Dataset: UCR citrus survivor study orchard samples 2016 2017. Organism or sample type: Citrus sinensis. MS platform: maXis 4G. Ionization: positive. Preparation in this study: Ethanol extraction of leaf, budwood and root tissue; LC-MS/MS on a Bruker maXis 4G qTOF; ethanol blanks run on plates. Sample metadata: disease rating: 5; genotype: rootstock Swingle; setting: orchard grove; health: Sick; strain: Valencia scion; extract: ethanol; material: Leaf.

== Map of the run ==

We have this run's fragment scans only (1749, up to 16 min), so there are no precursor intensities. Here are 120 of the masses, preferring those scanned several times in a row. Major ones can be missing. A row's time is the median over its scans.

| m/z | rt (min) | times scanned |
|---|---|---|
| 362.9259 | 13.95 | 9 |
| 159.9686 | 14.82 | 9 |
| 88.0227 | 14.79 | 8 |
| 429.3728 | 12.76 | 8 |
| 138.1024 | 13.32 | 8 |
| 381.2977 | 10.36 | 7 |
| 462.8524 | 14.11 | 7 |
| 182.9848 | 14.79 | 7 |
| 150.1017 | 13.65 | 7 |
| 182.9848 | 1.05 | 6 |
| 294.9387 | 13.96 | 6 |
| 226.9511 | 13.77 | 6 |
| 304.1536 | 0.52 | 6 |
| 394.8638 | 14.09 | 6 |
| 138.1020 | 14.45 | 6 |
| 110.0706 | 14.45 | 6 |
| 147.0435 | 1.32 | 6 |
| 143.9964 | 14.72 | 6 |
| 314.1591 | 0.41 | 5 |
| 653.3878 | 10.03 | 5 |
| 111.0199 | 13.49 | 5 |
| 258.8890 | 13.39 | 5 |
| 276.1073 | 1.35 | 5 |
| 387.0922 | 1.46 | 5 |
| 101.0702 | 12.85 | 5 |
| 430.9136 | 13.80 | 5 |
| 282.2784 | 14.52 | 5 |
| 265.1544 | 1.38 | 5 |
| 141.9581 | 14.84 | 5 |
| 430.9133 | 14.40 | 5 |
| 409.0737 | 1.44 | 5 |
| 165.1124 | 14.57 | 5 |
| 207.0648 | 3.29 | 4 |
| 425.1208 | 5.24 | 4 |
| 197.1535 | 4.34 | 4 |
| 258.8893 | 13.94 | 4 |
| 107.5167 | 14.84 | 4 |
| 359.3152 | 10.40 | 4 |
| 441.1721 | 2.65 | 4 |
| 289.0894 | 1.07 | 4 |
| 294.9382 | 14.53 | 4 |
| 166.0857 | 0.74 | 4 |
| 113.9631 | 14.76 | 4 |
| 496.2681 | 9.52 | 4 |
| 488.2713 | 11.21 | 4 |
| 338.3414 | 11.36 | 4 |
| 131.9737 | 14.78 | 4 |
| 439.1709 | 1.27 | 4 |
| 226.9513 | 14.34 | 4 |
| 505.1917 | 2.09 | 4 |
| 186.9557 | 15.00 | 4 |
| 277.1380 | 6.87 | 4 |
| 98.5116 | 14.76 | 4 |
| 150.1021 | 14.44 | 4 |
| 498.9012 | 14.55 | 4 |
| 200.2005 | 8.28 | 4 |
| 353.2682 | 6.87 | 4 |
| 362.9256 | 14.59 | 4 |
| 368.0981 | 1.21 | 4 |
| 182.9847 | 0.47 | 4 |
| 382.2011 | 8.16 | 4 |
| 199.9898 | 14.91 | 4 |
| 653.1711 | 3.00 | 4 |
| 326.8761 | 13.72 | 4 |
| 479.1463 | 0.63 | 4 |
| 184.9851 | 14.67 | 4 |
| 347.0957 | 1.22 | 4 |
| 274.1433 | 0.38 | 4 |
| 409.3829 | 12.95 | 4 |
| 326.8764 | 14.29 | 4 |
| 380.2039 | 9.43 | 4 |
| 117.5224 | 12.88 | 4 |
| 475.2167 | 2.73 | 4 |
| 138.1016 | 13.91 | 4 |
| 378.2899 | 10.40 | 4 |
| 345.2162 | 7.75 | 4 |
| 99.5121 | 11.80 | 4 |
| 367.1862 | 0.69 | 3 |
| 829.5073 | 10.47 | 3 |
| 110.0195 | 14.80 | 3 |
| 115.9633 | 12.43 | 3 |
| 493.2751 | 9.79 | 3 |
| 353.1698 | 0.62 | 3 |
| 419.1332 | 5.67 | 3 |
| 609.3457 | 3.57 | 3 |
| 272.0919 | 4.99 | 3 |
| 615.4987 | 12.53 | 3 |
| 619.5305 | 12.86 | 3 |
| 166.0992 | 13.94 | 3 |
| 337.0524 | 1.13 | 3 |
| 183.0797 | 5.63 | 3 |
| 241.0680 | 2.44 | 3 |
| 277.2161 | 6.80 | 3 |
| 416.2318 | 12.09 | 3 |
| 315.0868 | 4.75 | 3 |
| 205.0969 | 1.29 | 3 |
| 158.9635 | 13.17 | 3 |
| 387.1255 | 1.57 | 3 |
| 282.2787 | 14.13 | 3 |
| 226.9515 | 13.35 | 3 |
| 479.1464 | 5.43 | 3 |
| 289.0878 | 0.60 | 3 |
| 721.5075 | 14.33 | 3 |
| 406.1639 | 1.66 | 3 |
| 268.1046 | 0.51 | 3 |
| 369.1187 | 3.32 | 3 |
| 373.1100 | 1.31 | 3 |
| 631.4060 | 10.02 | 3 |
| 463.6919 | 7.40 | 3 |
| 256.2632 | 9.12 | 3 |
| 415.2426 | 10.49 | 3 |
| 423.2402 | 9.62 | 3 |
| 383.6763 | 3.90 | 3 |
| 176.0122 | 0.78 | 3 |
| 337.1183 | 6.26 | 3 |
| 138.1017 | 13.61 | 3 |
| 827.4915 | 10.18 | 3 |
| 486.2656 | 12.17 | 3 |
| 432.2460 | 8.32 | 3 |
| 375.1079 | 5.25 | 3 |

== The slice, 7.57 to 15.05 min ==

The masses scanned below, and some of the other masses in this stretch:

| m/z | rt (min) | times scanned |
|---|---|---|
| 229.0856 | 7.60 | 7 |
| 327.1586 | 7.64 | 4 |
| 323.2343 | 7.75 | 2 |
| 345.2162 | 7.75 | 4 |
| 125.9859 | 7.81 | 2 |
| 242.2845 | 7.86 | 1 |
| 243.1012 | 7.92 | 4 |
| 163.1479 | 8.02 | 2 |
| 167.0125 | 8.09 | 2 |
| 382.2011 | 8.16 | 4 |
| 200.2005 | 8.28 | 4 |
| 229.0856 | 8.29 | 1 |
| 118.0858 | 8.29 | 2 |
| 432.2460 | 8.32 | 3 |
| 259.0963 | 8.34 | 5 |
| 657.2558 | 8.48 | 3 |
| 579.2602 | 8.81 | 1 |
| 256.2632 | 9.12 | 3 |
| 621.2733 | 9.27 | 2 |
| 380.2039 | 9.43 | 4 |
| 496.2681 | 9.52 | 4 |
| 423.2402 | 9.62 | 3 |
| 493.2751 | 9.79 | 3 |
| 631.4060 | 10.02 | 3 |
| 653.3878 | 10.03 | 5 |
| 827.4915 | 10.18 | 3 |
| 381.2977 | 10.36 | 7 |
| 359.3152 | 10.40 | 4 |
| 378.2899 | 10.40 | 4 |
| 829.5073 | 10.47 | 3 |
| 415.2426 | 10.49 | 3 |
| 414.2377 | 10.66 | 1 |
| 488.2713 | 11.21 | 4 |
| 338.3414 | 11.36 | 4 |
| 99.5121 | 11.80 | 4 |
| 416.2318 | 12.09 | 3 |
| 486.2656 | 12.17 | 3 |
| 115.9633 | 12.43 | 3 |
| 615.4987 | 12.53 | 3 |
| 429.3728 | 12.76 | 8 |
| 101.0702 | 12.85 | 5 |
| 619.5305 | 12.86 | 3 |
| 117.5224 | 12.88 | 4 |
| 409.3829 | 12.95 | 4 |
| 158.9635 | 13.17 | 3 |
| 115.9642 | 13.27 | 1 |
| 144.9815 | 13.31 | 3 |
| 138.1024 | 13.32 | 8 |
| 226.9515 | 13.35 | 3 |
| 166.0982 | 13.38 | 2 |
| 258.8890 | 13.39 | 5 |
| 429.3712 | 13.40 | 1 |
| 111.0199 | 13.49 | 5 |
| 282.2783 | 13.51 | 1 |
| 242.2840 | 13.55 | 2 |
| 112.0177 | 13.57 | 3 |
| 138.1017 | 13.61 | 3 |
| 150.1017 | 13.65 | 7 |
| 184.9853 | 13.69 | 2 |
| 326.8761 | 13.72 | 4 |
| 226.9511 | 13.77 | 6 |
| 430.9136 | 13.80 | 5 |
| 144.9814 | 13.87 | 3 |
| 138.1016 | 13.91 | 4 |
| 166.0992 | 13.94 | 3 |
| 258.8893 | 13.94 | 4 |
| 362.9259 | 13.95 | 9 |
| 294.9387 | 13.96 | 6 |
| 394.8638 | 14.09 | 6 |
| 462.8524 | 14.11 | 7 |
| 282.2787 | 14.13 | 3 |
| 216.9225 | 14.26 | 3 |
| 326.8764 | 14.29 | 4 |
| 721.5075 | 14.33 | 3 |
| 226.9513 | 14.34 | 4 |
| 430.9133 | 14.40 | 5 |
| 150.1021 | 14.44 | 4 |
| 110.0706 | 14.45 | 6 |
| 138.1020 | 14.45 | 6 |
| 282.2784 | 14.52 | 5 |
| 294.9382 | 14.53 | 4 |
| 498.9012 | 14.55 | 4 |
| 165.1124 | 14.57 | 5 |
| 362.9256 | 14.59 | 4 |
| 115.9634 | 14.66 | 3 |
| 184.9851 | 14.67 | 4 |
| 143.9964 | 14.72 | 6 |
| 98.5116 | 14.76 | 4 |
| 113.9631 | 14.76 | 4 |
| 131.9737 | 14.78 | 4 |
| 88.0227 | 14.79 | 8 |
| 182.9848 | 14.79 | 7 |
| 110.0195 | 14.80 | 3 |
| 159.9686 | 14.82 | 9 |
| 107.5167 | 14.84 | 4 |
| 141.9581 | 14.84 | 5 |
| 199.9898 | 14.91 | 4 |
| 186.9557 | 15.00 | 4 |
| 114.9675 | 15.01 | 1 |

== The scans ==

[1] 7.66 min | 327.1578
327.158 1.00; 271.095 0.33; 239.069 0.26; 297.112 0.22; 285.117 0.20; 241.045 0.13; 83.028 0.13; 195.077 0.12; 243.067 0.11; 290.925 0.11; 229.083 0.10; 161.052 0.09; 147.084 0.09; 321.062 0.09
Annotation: Best ion formula, uncertain: C20H23O4+.

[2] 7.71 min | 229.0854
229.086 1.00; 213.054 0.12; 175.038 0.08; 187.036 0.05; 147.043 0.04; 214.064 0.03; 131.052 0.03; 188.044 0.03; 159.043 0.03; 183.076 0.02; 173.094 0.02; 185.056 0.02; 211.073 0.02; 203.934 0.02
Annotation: Composition C14H13O3+; not identified further. This scan alone may not settle the call.

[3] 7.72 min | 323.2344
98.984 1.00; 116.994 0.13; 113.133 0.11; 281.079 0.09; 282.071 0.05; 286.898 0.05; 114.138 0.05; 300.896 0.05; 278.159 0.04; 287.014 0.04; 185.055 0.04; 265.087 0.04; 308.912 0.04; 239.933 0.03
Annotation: Likely formula C16H35O4P ([M+H]+, ion C16H36O4P+). This scan alone may not settle the call. Confidence 0.90.
Annotated peaks:
  113.133 C8H17+
  98.984 H4O4P+
Ranked candidates for C16H35O4P [M+H]+:
  Bis(2-ethylhexyl) phosphate, CCCCC(CC)COP(=O)(O)OCC(CC)CCCC: 0.31
  none of these: 0.69

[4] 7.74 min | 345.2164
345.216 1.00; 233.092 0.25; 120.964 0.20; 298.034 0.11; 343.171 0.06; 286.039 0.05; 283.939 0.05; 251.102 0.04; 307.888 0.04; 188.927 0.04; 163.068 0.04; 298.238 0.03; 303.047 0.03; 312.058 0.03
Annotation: Comes out with scan 3, and together they fit one molecule, C16H35O4P, as [M+H]+ there and [M+Na]+ here. Likely Bis(2-ethylhexyl) phosphate, CCCCC(CC)COP(=O)(O)OCC(CC)CCCC (C16H35O4P, [M+Na]+).

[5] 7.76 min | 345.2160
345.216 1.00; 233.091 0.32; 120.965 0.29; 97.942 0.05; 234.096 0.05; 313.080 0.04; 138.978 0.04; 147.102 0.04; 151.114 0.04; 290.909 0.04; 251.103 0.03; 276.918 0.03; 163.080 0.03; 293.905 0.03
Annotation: Appears at about the same time as scan 3, and the two masses fit one molecule, C16H35O4P, as [M+H]+ there and [M+Na]+ here. [M+Na]+ of C16H35O4P; best candidate, uncertain: Bis(2-ethylhexyl) phosphate, CCCCC(CC)COP(=O)(O)OCC(CC)CCCC.

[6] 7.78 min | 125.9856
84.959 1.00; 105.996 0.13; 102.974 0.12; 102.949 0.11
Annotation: Reads as inorganic or metal-containing ion. This scan alone may not settle the call. Confidence 0.68.

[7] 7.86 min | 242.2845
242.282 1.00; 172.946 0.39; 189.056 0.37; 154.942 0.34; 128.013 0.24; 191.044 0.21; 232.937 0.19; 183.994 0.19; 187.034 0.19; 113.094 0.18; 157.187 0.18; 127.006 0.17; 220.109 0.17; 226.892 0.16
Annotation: Best ion formula, uncertain: C16H36N+. Some main peaks are unassigned, so the spectrum may be mixed.

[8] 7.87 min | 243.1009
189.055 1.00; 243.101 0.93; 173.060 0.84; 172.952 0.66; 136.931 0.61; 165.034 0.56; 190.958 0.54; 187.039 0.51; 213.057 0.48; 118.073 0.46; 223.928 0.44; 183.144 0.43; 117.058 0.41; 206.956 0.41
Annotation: Best ion formula, uncertain: C15H15O3+. Some main peaks are unassigned, so the spectrum may be mixed.

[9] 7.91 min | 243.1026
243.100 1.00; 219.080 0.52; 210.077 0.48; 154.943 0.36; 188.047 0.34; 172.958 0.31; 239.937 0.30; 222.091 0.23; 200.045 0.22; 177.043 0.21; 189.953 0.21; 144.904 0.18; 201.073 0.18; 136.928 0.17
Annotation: Composition C15H15O3+; not identified further. This scan alone may not settle the call. Some main peaks are unassigned, so the spectrum may be mixed.

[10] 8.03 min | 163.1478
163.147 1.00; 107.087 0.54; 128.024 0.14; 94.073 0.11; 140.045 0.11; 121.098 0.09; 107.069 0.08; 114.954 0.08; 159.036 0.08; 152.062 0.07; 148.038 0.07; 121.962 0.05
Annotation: Best ion formula, uncertain: C12H19+.

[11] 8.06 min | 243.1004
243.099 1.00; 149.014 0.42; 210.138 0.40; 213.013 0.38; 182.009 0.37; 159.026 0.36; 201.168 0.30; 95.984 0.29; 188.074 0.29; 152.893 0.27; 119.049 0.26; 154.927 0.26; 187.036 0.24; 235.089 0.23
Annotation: Composition C15H15O3+; not identified further. This scan alone may not settle the call.

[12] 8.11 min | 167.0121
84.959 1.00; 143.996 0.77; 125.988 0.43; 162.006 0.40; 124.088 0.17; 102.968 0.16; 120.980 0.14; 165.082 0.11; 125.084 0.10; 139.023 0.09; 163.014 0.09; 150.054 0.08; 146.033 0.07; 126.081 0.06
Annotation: Reads as inorganic or metal-containing ion. Confidence 0.80.

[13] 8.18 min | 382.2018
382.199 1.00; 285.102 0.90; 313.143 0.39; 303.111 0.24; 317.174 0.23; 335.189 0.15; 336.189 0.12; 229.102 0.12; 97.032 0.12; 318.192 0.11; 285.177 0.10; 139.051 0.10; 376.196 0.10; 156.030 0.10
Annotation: Best ion formula, uncertain: C23H28NO4+.

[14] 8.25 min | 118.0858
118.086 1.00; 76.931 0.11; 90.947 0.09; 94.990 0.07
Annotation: Best ion formula, uncertain: C5H12NO2+.

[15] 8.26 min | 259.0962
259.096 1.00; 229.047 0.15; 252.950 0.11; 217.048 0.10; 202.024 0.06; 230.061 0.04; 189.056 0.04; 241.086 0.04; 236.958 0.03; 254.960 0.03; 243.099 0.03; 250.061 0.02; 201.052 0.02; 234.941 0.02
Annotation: Composition C15H15O4+; not identified further.

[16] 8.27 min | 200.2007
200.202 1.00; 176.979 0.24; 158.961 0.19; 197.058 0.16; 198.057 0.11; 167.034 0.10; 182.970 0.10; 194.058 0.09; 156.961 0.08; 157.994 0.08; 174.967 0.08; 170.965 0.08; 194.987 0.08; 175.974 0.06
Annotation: Best ion formula, uncertain: C12H26NO+. This scan alone may not settle the call.

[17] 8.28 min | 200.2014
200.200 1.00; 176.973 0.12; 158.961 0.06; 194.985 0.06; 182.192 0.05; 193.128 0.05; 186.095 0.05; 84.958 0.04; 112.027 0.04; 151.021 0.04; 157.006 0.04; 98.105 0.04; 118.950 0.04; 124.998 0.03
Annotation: Best ion formula, uncertain: C12H26NO+. This scan alone may not settle the call.

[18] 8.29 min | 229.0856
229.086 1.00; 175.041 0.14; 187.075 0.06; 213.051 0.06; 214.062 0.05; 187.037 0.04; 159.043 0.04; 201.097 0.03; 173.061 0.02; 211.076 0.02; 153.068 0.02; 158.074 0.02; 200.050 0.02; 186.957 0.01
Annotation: Composition C14H13O3+; not identified further. This scan alone may not settle the call.

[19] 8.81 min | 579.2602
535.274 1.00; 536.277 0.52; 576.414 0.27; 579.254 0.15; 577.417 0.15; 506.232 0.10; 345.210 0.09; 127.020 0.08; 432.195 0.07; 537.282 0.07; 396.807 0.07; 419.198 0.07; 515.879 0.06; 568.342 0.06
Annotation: Best ion formula, uncertain: C34H35N4O5+. Confidence 0.60.
Annotated peaks:
  579.254 precursor
  535.274 C33H35N4O3+ loss of CO2
  506.232 C33H32NO4+ loss of CH3N3O
  432.195 C30H26NO2+ loss of C4H9N3O3

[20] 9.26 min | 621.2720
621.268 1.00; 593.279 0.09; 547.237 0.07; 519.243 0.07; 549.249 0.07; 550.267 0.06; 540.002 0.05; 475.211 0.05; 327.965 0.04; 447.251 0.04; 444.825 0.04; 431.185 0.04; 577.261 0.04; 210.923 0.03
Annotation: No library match. No formula scored well. Precursor loses CO to 593.279, C6H10O4 to 475.211.

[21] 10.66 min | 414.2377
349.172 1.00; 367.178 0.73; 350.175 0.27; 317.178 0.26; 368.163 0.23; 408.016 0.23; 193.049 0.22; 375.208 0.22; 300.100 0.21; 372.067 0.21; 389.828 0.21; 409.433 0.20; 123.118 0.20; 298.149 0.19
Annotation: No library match. No formula scored well.

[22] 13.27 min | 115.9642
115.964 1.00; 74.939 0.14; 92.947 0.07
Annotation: Reads as inorganic or metal-containing ion. This scan alone may not settle the call. Confidence 0.76.

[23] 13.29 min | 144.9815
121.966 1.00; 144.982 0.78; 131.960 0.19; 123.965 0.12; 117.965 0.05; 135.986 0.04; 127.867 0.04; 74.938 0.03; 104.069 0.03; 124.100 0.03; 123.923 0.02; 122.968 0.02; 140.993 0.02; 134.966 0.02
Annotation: Reads as inorganic or metal-containing ion. Confidence 0.80.

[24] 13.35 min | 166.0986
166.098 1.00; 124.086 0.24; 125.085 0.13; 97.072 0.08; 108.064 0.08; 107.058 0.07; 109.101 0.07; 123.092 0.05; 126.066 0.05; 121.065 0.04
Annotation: Best ion formula, uncertain: C8H12N3O+. This scan alone may not settle the call.

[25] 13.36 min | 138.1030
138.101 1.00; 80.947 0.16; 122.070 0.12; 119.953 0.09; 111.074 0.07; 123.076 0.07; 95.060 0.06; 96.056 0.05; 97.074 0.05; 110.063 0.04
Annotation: Best ion formula, uncertain: C7H12N3+. This scan alone may not settle the call.

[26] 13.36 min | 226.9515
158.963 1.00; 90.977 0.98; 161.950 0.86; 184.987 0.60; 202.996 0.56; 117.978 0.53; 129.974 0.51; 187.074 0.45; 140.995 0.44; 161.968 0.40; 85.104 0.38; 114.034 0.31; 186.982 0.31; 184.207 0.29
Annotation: Reads as salt cluster ion. This scan alone may not settle the call. Confidence 0.78.

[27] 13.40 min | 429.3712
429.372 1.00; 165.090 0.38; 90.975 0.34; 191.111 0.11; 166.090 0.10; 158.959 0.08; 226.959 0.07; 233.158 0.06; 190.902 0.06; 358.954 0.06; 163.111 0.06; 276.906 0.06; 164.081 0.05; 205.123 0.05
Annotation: Composition C29H49O2+; not identified further.

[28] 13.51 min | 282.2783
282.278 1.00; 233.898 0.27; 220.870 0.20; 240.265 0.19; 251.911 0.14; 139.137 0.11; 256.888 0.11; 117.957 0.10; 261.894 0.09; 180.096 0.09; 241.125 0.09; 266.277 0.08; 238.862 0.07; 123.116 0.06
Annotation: Best ion formula, uncertain: C18H36NO+. This scan alone may not settle the call.

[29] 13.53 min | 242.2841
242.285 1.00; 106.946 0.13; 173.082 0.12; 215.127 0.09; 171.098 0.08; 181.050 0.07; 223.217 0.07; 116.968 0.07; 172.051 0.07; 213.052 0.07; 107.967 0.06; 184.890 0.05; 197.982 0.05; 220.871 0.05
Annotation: Best ion formula, uncertain: C16H36N+.

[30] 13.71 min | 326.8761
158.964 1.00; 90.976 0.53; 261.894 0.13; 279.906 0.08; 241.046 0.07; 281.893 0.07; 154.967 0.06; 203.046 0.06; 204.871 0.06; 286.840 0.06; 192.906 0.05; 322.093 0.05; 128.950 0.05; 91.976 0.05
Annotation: Reads as inorganic or metal-containing ion. This scan alone may not settle the call. Confidence 0.77.

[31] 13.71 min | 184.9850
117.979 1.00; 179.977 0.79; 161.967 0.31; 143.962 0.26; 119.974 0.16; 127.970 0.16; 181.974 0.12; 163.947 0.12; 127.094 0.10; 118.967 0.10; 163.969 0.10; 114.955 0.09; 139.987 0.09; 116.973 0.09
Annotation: Reads as inorganic or metal-containing ion. Confidence 0.80.

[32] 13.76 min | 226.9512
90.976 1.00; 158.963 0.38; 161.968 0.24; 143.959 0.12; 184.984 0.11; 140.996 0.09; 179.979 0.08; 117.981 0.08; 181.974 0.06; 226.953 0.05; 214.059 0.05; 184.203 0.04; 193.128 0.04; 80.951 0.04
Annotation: Reads as salt cluster ion. Confidence 0.80.

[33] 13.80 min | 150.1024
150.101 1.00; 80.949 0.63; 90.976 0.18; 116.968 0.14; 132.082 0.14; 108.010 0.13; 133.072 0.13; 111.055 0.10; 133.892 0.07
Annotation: Composition C8H12N3+; not identified further. This scan alone may not settle the call.

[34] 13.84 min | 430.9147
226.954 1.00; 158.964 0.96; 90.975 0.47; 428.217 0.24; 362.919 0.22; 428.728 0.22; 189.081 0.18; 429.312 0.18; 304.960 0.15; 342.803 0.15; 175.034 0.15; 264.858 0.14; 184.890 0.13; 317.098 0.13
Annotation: Reads as salt cluster ion. This scan alone may not settle the call. Confidence 0.75.

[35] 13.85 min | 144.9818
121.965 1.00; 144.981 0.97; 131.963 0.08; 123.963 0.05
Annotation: Reads as inorganic or metal-containing ion. Confidence 0.80.

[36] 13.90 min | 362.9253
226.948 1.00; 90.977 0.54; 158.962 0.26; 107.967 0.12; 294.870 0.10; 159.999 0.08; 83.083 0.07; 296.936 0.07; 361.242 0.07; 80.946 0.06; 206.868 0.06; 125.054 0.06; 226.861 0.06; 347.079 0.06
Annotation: Reads as salt cluster ion. This scan alone may not settle the call. Confidence 0.78.

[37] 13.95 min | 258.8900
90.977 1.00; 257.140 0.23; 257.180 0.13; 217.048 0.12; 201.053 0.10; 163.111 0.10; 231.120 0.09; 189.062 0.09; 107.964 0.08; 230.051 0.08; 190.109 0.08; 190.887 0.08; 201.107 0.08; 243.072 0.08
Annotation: Reads as salt cluster ion (CH5O4Cl2Na3K+). This scan alone may not settle the call. Confidence 0.94.

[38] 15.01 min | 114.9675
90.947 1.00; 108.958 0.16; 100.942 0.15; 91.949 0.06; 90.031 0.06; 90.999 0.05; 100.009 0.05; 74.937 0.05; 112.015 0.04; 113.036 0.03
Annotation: Reads as inorganic or metal-containing ion. Confidence 0.80.

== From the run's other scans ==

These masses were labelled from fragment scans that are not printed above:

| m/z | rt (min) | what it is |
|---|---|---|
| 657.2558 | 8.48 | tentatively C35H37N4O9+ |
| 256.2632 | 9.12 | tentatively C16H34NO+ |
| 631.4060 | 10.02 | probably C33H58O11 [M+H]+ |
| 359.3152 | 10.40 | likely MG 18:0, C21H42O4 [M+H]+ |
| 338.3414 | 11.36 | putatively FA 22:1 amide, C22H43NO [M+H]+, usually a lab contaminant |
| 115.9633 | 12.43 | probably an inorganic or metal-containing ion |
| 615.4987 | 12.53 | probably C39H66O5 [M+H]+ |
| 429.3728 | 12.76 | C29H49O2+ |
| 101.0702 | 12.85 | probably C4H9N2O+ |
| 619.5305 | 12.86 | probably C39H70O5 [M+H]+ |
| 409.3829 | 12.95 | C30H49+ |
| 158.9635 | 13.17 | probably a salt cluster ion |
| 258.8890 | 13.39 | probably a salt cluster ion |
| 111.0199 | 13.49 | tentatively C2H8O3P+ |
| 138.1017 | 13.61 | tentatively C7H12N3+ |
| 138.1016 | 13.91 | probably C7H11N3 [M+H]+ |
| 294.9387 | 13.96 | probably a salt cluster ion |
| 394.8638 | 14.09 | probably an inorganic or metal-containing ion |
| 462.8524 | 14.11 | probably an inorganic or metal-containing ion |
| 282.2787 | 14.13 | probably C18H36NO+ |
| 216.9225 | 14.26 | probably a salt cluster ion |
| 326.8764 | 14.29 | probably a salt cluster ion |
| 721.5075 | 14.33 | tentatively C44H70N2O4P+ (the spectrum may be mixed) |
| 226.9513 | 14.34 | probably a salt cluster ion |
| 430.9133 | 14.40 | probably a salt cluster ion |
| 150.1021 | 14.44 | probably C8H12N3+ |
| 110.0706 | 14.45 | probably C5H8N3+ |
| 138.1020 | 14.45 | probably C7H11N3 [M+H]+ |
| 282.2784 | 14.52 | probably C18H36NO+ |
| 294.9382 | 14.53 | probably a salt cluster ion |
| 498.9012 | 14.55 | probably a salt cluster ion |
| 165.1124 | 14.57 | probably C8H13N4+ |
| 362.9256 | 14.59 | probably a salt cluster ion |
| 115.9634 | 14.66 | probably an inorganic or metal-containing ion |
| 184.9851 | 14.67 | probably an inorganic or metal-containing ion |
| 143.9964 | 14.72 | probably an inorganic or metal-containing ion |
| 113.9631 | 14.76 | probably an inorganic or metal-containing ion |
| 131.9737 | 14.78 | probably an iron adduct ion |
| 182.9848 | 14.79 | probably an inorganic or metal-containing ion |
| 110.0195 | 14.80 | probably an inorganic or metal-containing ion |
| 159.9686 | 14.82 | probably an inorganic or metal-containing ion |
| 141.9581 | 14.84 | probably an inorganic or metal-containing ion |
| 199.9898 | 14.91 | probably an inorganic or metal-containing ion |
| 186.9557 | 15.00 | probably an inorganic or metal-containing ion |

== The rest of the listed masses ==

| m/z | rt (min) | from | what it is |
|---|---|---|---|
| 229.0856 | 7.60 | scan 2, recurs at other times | probably C14H13O3+ (perhaps background, or a peak's tail) |
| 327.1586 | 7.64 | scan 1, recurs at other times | tentatively C20H23O4+ (perhaps background, or a peak's tail) |
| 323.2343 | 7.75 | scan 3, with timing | probably [M+H]+ of the molecule that gives 345.2162 (likely Bis(2-ethylhexyl) phosphate), usually a lab contaminant |
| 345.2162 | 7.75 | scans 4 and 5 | likely Bis(2-ethylhexyl) phosphate, C16H35O4P [M+Na]+, usually a lab contaminant |
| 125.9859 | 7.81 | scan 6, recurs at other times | probably an inorganic or metal-containing ion (perhaps background, or a peak's tail) |
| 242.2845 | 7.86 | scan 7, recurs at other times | tentatively C16H36N+ (the spectrum may be mixed) (perhaps background, or a peak's tail) |
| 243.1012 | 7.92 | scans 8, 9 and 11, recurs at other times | tentatively C15H15O3+ (the spectrum may be mixed) (perhaps background, or a peak's tail) |
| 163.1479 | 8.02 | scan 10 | tentatively C12H19+ |
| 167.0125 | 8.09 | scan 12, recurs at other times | probably an inorganic or metal-containing ion (perhaps background, or a peak's tail) |
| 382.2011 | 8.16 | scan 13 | tentatively C23H28NO4+ |
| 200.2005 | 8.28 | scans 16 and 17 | tentatively C12H26NO+ |
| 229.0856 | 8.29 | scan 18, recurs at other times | probably C14H13O3+ (perhaps background, or a peak's tail) |
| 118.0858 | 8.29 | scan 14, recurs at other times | tentatively C5H12NO2+ (perhaps background, or a peak's tail) |
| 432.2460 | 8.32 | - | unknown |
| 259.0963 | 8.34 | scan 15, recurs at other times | probably C15H15O4+ (perhaps background, or a peak's tail) |
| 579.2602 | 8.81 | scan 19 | tentatively C34H35N4O5+ |
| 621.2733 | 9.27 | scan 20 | unknown |
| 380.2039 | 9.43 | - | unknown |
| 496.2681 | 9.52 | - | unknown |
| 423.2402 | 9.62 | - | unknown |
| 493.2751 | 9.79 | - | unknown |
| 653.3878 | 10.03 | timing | probably [M+Na]+ of the molecule that gives 631.4060 (C33H58O11) |
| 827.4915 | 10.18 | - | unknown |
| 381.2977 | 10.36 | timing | probably [M+Na]+ of the molecule that gives 359.3152 (likely MG 18:0) |
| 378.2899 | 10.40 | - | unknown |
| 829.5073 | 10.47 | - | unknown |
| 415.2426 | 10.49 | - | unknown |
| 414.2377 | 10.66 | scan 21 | unknown |
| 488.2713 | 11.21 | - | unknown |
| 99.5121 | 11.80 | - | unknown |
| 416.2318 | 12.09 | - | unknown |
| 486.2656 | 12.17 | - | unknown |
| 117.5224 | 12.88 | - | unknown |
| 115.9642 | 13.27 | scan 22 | probably an inorganic or metal-containing ion |
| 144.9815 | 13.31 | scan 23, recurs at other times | probably an inorganic or metal-containing ion (perhaps background, or a peak's tail) |
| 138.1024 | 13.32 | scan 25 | tentatively C7H12N3+ |
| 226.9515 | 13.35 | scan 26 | probably a salt cluster ion |
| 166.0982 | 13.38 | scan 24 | tentatively C8H12N3O+ |
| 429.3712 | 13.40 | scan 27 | probably C29H49O2+ |
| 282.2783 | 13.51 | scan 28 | tentatively C18H36NO+ |
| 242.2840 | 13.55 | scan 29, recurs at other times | tentatively C16H36N+ (perhaps background, or a peak's tail) |
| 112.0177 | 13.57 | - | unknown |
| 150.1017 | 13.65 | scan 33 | probably C8H12N3+ |
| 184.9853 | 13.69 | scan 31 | probably an inorganic or metal-containing ion |
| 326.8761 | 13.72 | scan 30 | probably an inorganic or metal-containing ion |
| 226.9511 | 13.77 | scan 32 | probably a salt cluster ion |
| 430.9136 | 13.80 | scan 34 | probably a salt cluster ion |
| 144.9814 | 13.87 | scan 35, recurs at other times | probably an inorganic or metal-containing ion (perhaps background, or a peak's tail) |
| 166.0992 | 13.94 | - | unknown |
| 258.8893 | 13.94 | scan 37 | probably a salt cluster ion |
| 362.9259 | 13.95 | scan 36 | probably a salt cluster ion |
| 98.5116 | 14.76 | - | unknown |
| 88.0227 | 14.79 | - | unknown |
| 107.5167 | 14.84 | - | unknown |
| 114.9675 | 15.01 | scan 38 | probably an inorganic or metal-containing ion |

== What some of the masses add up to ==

- At 7.75 min, 2 masses probably come from one molecule, likely Bis(2-ethylhexyl) phosphate (C16H35O4P), usually a lab contaminant: 345.2162 [M+Na]+ and 323.2343 [M+H]+.
- At 10.02 min, 2 masses probably come from one molecule, C33H58O11: 631.4060 [M+H]+ and 653.3878 [M+Na]+.
- At 10.40 min, 2 masses probably come from one molecule, likely MG 18:0 (C21H42O4): 359.3152 [M+H]+ and 381.2977 [M+Na]+.